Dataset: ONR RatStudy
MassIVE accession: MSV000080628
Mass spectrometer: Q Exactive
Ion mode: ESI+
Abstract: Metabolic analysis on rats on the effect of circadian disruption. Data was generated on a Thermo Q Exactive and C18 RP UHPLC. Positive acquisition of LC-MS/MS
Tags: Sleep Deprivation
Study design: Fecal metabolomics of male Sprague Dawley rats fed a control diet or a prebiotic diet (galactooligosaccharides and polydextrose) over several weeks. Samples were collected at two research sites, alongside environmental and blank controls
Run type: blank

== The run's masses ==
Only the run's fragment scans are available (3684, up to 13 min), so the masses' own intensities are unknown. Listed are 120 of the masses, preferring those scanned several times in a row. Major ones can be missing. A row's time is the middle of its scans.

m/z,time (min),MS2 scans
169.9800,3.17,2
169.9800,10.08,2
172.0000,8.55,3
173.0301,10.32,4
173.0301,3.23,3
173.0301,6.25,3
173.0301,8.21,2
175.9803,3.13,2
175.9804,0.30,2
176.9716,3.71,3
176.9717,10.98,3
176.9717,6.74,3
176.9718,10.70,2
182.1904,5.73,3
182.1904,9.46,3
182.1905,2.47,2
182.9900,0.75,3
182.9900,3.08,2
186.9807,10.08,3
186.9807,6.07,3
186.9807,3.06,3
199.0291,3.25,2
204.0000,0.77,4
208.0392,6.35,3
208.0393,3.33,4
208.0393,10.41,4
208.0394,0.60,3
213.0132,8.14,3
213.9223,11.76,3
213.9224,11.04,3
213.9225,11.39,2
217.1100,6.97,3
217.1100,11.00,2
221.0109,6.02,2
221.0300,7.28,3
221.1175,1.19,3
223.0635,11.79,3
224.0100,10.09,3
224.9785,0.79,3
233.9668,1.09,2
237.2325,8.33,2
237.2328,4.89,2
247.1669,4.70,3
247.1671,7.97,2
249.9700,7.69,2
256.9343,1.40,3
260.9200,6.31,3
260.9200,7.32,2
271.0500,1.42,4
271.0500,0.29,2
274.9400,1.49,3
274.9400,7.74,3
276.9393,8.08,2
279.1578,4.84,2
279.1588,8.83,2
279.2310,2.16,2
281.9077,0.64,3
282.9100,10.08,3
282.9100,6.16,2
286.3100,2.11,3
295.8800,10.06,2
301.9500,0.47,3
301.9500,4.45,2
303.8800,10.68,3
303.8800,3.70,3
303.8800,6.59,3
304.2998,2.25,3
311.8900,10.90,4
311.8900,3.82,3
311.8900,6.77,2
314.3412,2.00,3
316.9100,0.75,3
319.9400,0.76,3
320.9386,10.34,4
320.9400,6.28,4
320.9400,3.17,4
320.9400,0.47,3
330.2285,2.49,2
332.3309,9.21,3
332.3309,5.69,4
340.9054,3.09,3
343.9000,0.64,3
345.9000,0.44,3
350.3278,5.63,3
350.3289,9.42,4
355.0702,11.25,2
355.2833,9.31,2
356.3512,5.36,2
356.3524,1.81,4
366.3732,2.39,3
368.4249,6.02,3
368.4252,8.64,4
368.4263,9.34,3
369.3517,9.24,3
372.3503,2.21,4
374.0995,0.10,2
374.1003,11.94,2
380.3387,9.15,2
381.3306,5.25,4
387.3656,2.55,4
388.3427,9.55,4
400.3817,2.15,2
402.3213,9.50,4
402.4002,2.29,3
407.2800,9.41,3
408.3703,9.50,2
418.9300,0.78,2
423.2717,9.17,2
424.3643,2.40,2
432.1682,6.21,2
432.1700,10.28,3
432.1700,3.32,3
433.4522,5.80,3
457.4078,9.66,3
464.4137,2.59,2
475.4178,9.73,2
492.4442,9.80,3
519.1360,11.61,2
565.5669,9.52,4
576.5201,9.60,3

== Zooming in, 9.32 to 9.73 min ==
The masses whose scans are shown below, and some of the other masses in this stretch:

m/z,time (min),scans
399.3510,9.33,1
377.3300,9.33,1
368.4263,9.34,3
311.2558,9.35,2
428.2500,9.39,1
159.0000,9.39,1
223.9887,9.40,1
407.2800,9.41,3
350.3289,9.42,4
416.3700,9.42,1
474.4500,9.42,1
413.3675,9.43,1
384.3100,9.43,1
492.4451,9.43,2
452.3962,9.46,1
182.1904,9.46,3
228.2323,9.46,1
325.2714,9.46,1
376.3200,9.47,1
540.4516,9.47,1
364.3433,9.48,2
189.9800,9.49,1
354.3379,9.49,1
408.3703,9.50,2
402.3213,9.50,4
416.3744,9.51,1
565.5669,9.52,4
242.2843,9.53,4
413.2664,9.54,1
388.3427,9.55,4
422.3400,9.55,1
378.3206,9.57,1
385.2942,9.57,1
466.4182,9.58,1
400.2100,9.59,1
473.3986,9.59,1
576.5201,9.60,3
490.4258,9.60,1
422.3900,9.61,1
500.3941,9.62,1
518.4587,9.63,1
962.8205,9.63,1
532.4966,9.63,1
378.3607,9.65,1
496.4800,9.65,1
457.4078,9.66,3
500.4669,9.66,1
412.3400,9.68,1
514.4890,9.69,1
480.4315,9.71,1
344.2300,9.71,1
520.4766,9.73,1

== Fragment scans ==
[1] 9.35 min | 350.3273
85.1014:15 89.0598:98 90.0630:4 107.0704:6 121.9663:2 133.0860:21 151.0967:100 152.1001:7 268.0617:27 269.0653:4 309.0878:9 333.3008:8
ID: [M+NH4]+ of C19H40O4; a weak lead is 2-[2-(2-tridecoxyethoxy)ethoxy]ethanol, CCCCCCCCCCCCCOCCOCCOCCO or something close to it. (p = 0.52). Likely class: Organooxygen compounds.
Chance of each structure for C19H40O4 [M+NH4]+:
2-[2-(2-tridecoxyethoxy)ethoxy]ethanol, CCCCCCCCCCCCCOCCOCCOCCO 44%
other 56%
Fragment ions:
m/z 85.1014 C6H13+
m/z 107.0704 C4H11O3+
m/z 151.0967 C6H15O4+ (C13H29N lost)
m/z 333.3008 C19H41O4+ (NH3 lost)

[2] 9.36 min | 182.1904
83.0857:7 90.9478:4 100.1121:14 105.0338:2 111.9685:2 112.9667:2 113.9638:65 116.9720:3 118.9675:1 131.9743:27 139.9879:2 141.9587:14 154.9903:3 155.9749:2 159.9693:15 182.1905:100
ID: Ion formula C12H24N+; adduct and structure open. Much of the strong signal is not assigned to this ion.

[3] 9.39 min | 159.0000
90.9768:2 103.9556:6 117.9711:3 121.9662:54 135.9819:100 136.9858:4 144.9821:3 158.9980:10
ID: Likely inorganic or metal-containing ion. (p = 0.80)

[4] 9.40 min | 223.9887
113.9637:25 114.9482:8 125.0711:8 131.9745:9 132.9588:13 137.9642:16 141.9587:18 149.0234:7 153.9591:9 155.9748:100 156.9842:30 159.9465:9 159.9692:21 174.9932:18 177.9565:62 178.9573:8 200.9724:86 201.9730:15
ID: Likely inorganic or metal-containing ion. (p = 0.80)

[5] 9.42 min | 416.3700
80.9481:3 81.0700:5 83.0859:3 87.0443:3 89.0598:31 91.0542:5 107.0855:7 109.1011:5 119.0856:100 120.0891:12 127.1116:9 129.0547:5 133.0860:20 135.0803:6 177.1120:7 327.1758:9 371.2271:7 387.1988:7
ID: No annotation.

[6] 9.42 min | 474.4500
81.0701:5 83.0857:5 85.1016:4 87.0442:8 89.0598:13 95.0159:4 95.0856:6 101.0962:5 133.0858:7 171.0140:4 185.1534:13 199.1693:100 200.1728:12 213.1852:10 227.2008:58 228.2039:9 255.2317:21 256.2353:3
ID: Ranked ion formulas (unconfirmed): C28H60NO4+, score 0.25.

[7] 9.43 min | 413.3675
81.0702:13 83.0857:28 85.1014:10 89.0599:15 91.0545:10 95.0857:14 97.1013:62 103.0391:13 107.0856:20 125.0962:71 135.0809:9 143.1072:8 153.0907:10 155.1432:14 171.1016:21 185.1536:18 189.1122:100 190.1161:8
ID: Unassigned.

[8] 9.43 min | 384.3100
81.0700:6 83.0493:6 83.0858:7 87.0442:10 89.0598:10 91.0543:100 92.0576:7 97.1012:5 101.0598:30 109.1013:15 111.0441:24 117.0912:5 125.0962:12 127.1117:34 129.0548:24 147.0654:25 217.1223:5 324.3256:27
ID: Ion formula probably C22H42NO4+. This ion alone may not settle the call. (p = 0.82).
Fragment ions:
m/z 81.0700 C6H9+
m/z 83.0493 C5H7O+
m/z 83.0858 C6H11+
m/z 87.0442 C4H7O2+
m/z 91.0543 C7H7+
m/z 97.1012 C7H13+
m/z 101.0598 C5H9O2+
m/z 109.1013 C8H13+
m/z 111.0441 C6H7O2+
m/z 117.0912 C6H13O2+
m/z 125.0962 C8H13O+
m/z 127.1117 C8H15O+
m/z 129.0548 C6H9O3+
m/z 147.0654 C6H11O4+

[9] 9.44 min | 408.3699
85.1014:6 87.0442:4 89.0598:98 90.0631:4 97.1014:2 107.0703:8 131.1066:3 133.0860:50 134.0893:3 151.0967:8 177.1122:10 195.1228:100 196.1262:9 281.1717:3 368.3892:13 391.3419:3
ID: [M+NH4]+ of C22H46O5; a weak lead is 2-[2-[2-(2-tetradecoxyethoxy)ethoxy]ethoxy]ethanol, CCCCCCCCCCCCCCOCCOCCOCCOCCO or something close to it. (p = 0.51). Likely class: Organooxygen compounds.
Chance of each structure for C22H46O5 [M+NH4]+:
2-[2-[2-(2-tetradecoxyethoxy)ethoxy]ethoxy]ethanol, CCCCCCCCCCCCCCOCCOCCOCCOCCO 45%
other 55%
Fragment ions:
m/z 85.1014 C6H13+
m/z 107.0703 C4H11O3+
m/z 151.0967 C6H15O4+
m/z 195.1228 C8H19O5+

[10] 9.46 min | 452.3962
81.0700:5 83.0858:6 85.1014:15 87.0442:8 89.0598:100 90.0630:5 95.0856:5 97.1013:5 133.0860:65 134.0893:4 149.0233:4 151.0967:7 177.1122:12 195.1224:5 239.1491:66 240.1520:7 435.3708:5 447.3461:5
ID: [M+NH4]+ of C24H50O6; a weak lead is CCCCCCCCCCCCCCOCCOCCOCCOCCOCCO or something close to it. (p = 0.52). Likely class: Organooxygen compounds.
Chance of each structure for C24H50O6 [M+NH4]+:
CCCCCCCCCCCCCCOCCOCCOCCOCCOCCO 43%
other 57%
Fragment ions:
m/z 81.0700 C6H9+
m/z 83.0858 C6H11+
m/z 85.1014 C6H13+
m/z 87.0442 C4H7O2+
m/z 95.0856 C7H11+
m/z 97.1013 C7H13+
m/z 151.0967 C6H15O4+
m/z 195.1224 C8H19O5+
m/z 239.1491 C10H23O6+
m/z 435.3708 C24H51O6+ (NH3 lost)

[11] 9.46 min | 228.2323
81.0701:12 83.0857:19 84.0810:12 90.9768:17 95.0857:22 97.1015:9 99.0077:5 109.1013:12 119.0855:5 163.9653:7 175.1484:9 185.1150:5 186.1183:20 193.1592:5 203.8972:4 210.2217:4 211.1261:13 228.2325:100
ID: Ion formula probably C14H30NO+.

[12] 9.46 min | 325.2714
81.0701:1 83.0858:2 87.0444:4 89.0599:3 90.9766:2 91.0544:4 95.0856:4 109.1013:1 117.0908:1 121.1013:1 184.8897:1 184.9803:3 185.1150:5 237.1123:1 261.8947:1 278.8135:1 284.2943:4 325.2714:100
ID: Unknown.

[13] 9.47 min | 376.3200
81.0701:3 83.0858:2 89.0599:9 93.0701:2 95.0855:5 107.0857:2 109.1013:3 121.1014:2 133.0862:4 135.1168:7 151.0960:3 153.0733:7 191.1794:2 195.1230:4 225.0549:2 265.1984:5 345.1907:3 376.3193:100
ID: Likely formula C22H43NO2 ([M+Na]+, ion C22H43NNaO2+). This ion alone may not settle the call. (p = 0.75).
Fragment ions:
m/z 81.0701 C6H9+
m/z 83.0858 C6H11+
m/z 93.0701 C7H9+
m/z 95.0855 C7H11+
m/z 107.0857 C8H11+
m/z 109.1013 C8H13+
m/z 121.1014 C9H13+
m/z 135.1168 C10H15+
m/z 191.1794 C14H23+
m/z 376.3193 C22H43NNaO2+ (precursor)

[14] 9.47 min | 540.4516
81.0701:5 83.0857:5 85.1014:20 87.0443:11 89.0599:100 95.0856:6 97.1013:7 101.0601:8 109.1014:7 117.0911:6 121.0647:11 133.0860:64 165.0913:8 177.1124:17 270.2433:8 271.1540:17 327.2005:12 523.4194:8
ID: [M+NH4]+ of C28H58O8; a weak lead is CCCCCCCCCCCCCCOCCOCCOCCOCCOCCOCCOCCO or something close to it. (p = 0.52). Likely class: Organooxygen compounds.
Chance of each structure for C28H58O8 [M+NH4]+:
CCCCCCCCCCCCCCOCCOCCOCCOCCOCCOCCOCCO 31%
other 69%
Fragment ions:
m/z 81.0701 C6H9+
m/z 83.0857 C6H11+
m/z 85.1014 C6H13+
m/z 87.0443 C4H7O2+
m/z 95.0856 C7H11+
m/z 97.1013 C7H13+
m/z 101.0601 C5H9O2+
m/z 109.1014 C8H13+
m/z 117.0911 C6H13O2+
m/z 121.0647 C8H9O+
m/z 165.0913 C10H13O2+
m/z 270.2433 C16H32NO2+
m/z 271.1540 C14H23O5+
m/z 327.2005 C14H31O8+
m/z 523.4194 C28H59O8+ (NH3 lost)

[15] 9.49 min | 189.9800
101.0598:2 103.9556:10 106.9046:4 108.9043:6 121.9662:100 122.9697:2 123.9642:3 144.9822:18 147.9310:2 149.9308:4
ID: Likely inorganic or metal-containing ion. (p = 0.80)

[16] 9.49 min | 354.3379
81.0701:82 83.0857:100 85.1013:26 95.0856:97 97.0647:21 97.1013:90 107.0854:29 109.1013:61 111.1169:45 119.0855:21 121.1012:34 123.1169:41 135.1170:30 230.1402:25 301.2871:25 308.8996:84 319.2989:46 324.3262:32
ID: Comes out with scan 13, and together they fit one molecule, C22H43NO2, as [M+Na]+ there and [M+H]+ here. So this ion is probably C22H44NO2+.
Fragment ions:
m/z 81.0701 C6H9+
m/z 83.0857 C6H11+
m/z 85.1013 C6H13+
m/z 95.0856 C7H11+
m/z 97.0647 C6H9O+
m/z 97.1013 C7H13+
m/z 107.0854 C8H11+
m/z 109.1013 C8H13+
m/z 111.1169 C8H15+
m/z 119.0855 C9H11+
m/z 121.1012 C9H13+
m/z 123.1169 C9H15+
m/z 135.1170 C10H15+
m/z 301.2871 C22H37+ (2 H2O + NH3 lost)
m/z 319.2989 C22H39O+ (H2O + NH3 lost)
m/z 324.3262 C21H42NO+ (CH2O lost)

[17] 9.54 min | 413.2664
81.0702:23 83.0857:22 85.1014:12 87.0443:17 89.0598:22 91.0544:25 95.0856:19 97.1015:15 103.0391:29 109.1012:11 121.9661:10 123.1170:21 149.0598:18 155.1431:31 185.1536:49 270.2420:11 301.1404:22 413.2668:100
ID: [M+Na]+ of C24H38O4; a weak lead is Dioctyl Phthalate, CCCCCCCCOC(=O)c1ccccc1C(=O)OCCCCCCCC or something close to it. (p = 0.57). Likely class: Benzene and substituted derivatives. This scan alone may not settle the call.
Fragment ions:
m/z 81.0702 C6H9+
m/z 83.0857 C6H11+
m/z 85.1014 C6H13+
m/z 87.0443 C4H7O2+
m/z 91.0544 C7H7+
m/z 95.0856 C7H11+
m/z 97.1015 C7H13+
m/z 103.0391 C4H7O3+
m/z 109.1012 C8H13+
m/z 123.1170 C9H15+
m/z 149.0598 C9H9O2+
m/z 155.1431 C10H19O+
m/z 185.1536 C11H21O2+
m/z 301.1404 C16H22NaO4+ (C8H16 lost)
m/z 413.2668 C24H38NaO4+ (precursor)

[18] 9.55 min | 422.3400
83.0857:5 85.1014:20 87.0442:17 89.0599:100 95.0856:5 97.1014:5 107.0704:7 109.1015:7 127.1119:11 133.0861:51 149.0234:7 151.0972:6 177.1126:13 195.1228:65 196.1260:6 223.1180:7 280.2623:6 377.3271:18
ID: Unknown.

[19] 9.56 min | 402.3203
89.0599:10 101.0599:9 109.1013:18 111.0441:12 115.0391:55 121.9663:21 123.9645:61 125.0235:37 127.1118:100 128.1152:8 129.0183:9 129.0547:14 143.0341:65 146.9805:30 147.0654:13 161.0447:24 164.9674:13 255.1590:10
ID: Likely formula C22H40O5 ([M+NH4]+, ion C22H44NO5+). This scan alone may not settle the call. (p = 0.77).
Fragment ions:
m/z 101.0599 C5H9O2+
m/z 109.1013 C8H13+
m/z 111.0441 C6H7O2+
m/z 115.0391 C5H7O3+
m/z 125.0235 C6H5O3+
m/z 127.1118 C8H15O+
m/z 129.0183 C5H5O4+
m/z 129.0547 C6H9O3+
m/z 143.0341 C6H7O4+
m/z 147.0654 C6H11O4+
m/z 161.0447 C6H9O5+

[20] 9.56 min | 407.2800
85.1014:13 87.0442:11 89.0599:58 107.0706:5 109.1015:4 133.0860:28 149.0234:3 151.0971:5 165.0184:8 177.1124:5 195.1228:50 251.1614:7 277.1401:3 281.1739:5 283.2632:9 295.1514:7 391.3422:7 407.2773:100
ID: Ranked ion formulas (unconfirmed): C24H39O5+, score 0.42.

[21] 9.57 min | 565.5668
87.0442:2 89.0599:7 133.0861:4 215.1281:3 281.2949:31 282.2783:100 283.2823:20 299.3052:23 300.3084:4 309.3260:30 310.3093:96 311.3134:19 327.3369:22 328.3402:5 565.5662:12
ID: [M+H]+ of C36H72N2O2; a weak lead is N-[2-(hexadecanoylamino)ethyl]octadecanamide, CCCCCCCCCCCCCCCCCC(=O)NCCNC(=O)CCCCCCCCCCCCCCC or something close to it. (p = 0.52). Likely class: Fatty Acyls.
Chance of each structure for C36H72N2O2 [M+H]+:
N-[2-(hexadecanoylamino)ethyl]octadecanamide, CCCCCCCCCCCCCCCCCC(=O)NCCNC(=O)CCCCCCCCCCCCCCC 43%
other 57%
Fragment ions:
m/z 281.2949 C18H37N2+
m/z 282.2783 C18H36NO+
m/z 299.3052 C18H39N2O+
m/z 309.3260 C20H41N2+
m/z 310.3093 C20H40NO+
m/z 327.3369 C20H43N2O+
m/z 565.5662 C36H73N2O2+ (precursor)

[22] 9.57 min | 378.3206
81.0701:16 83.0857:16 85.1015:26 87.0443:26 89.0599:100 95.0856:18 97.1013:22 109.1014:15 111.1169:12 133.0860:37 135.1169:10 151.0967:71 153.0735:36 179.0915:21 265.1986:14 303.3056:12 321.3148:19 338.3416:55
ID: Ion formula probably C20H44NO5+. (p = 0.50).
Fragment ions:
m/z 81.0701 C6H9+
m/z 83.0857 C6H11+
m/z 85.1015 C6H13+
m/z 87.0443 C4H7O2+
m/z 95.0856 C7H11+
m/z 97.1013 C7H13+
m/z 109.1014 C8H13+
m/z 111.1169 C8H15+
m/z 135.1169 C10H15+
m/z 151.0967 C6H15O4+
m/z 179.0915 C7H15O5+ (C13H29N lost)

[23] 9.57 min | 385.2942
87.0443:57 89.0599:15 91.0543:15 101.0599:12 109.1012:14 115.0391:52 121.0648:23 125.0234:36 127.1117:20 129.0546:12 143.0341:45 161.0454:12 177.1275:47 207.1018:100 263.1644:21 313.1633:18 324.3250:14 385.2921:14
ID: Ion formula probably C22H41O5+. This ion alone may not settle the call. (p = 0.72).
Fragment ions:
m/z 87.0443 C4H7O2+
m/z 91.0543 C7H7+
m/z 101.0599 C5H9O2+
m/z 109.1012 C8H13+
m/z 115.0391 C5H7O3+
m/z 121.0648 C8H9O+
m/z 125.0234 C6H5O3+
m/z 127.1117 C8H15O+
m/z 129.0546 C6H9O3+
m/z 143.0341 C6H7O4+
m/z 161.0454 C6H9O5+
m/z 177.1275 C12H17O+
m/z 207.1018 C12H15O3+
m/z 385.2921 C22H41O5+ (precursor)

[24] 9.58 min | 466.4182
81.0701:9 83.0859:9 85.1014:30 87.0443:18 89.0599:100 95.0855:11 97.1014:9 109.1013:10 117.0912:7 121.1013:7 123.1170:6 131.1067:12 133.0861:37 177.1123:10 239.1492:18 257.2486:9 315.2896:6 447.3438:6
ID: Unassigned.

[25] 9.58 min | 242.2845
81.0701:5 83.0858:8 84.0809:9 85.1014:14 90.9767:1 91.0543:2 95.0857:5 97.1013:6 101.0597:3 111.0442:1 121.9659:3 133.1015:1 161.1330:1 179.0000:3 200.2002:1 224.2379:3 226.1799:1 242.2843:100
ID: Ion formula probably C16H36N+.

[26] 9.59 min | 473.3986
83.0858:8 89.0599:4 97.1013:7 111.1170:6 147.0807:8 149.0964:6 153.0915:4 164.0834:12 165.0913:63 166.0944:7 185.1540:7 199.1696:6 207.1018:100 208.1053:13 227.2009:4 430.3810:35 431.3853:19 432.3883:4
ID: Level 3: C31H52O3 | [M+H]+ | alpha-TOCHOPHERYL ACETATE or isomer | CC(=O)Oc1c(C)c(C)c2c(c1C)CCC(C)(CCCC(C)CCCC(C)CCCC(C)C)O2 The spectrum does not place double bonds or branches. Belongs to Lipids and lipid-like molecules / Prenol lipids.
Fragment ions:
m/z 83.0858 C6H11+
m/z 97.1013 C7H13+
m/z 111.1170 C8H15+
m/z 147.0807 C10H11O+
m/z 149.0964 C10H13O+
m/z 153.0915 C9H13O2+
m/z 165.0913 C10H13O2+
m/z 207.1018 C12H15O3+
m/z 431.3853 C29H51O2+ (C2H2O lost)

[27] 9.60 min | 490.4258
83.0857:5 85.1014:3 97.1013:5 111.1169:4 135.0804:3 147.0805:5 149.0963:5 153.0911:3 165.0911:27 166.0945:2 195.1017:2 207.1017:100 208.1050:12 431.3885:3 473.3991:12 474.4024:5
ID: Comes out with scan 26, and together they fit one molecule, C31H52O3, as [M+H]+ there and [M+NH4]+ here. Neutral formula C31H52O3 ([M+NH4]+); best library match alpha-TOCHOPHERYL ACETATE, SMILES O(C(C)=O)c1c(C)c(C)c2c(c1C)CCC(C)(CCCC(C)CCCC(C)CCCC(C)C)O2. The spectrum does not place double bonds or branches. Class: Prenol lipids.
Fragment ions:
m/z 83.0857 C6H11+
m/z 85.1014 C6H13+
m/z 97.1013 C7H13+
m/z 111.1169 C8H15+
m/z 135.0804 C9H11O+
m/z 147.0805 C10H11O+
m/z 149.0963 C10H13O+
m/z 153.0911 C9H13O2+
m/z 165.0911 C10H13O2+
m/z 195.1017 C11H15O3+
m/z 207.1017 C12H15O3+
m/z 431.3885 C29H51O2+ (C2H5NO lost)

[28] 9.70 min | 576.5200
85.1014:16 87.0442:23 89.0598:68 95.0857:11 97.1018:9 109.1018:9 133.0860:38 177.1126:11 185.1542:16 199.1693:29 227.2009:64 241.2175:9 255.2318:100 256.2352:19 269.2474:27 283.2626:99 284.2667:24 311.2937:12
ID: Not annotated.

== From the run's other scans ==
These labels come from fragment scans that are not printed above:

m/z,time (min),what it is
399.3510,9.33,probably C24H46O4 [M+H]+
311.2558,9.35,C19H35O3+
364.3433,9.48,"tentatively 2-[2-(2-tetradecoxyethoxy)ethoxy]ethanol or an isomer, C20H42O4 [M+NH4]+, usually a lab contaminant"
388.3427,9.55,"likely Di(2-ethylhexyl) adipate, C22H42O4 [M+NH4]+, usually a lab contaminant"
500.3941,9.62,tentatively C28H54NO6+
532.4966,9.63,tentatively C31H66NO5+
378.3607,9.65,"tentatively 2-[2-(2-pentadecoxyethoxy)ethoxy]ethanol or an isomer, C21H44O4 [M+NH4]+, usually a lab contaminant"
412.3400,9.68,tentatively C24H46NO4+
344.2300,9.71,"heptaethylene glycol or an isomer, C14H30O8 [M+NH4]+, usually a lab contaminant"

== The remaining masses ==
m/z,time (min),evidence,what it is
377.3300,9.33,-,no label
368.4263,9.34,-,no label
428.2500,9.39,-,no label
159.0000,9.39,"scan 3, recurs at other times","probably an inorganic or metal-containing ion (perhaps background, or a peak's tail)"
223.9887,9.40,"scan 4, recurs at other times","probably an inorganic or metal-containing ion (perhaps background, or a peak's tail)"
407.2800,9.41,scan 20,no label
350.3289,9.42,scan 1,"tentatively 2-[2-(2-tridecoxyethoxy)ethoxy]ethanol or an isomer, C19H40O4 [M+NH4]+, usually a lab contaminant"
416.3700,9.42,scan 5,no label
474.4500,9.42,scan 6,no label
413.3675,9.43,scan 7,no label
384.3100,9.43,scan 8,tentatively C22H42NO4+
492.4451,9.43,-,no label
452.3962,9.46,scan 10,"tentatively CCCCCCCCCCCCCCOCCOCCOCCOCCOCCO or an isomer, C24H50O6 [M+NH4]+, usually a lab contaminant"
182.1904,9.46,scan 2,probably C12H24N+ (the spectrum may be mixed)
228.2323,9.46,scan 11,tentatively C14H30NO+
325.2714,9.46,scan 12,no label
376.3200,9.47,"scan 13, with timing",probably [M+Na]+ of the molecule that gives 354.3379 (C22H43NO2)
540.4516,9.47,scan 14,"tentatively CCCCCCCCCCCCCCOCCOCCOCCOCCOCCOCCOCCO or an isomer, C28H58O8 [M+NH4]+, usually a lab contaminant"
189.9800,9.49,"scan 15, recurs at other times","probably an inorganic or metal-containing ion (perhaps background, or a peak's tail)"
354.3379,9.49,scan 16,probably C22H43NO2 [M+H]+
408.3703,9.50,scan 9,"tentatively 2-[2-[2-(2-tetradecoxyethoxy)ethoxy]ethoxy]ethanol or an isomer, C22H46O5 [M+NH4]+, usually a lab contaminant"
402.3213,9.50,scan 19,probably C22H40O5 [M+NH4]+
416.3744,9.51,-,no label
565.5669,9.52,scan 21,"tentatively N-[2-(hexadecanoylamino)ethyl]octadecanamide or an isomer, C36H72N2O2 [M+H]+, usually a lab contaminant"
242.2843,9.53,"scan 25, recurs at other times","tentatively C16H36N+ (perhaps background, or a peak's tail)"
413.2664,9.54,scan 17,"tentatively Dioctyl Phthalate or an isomer, C24H38O4 [M+Na]+, usually a lab contaminant"
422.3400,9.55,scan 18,no label
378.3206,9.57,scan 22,tentatively C20H44NO5+
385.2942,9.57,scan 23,tentatively C22H41O5+
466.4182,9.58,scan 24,no label
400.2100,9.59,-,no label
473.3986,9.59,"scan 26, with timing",probably [M+H]+ of the molecule that gives 490.4258 (putatively alpha-TOCHOPHERYL ACETATE or an isomer)
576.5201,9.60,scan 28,no label
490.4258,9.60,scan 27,"putatively alpha-TOCHOPHERYL ACETATE or an isomer, C31H52O3 [M+NH4]+"
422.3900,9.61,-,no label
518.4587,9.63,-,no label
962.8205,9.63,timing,probably [2M+NH4]+ of the molecule that gives 490.4258 (putatively alpha-TOCHOPHERYL ACETATE or an isomer)
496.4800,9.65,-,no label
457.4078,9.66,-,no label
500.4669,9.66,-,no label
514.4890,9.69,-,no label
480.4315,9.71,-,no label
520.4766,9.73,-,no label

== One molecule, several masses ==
- At 9.49 min, 2 masses probably come from one molecule, C22H43NO2: 354.3379 [M+H]+ and 376.3200 [M+Na]+.
- At 9.60 min, 3 masses probably come from one molecule, putatively alpha-TOCHOPHERYL ACETATE or an isomer (C31H52O3): 490.4258 [M+NH4]+, 473.3986 [M+H]+ and 962.8205 [2M+NH4]+.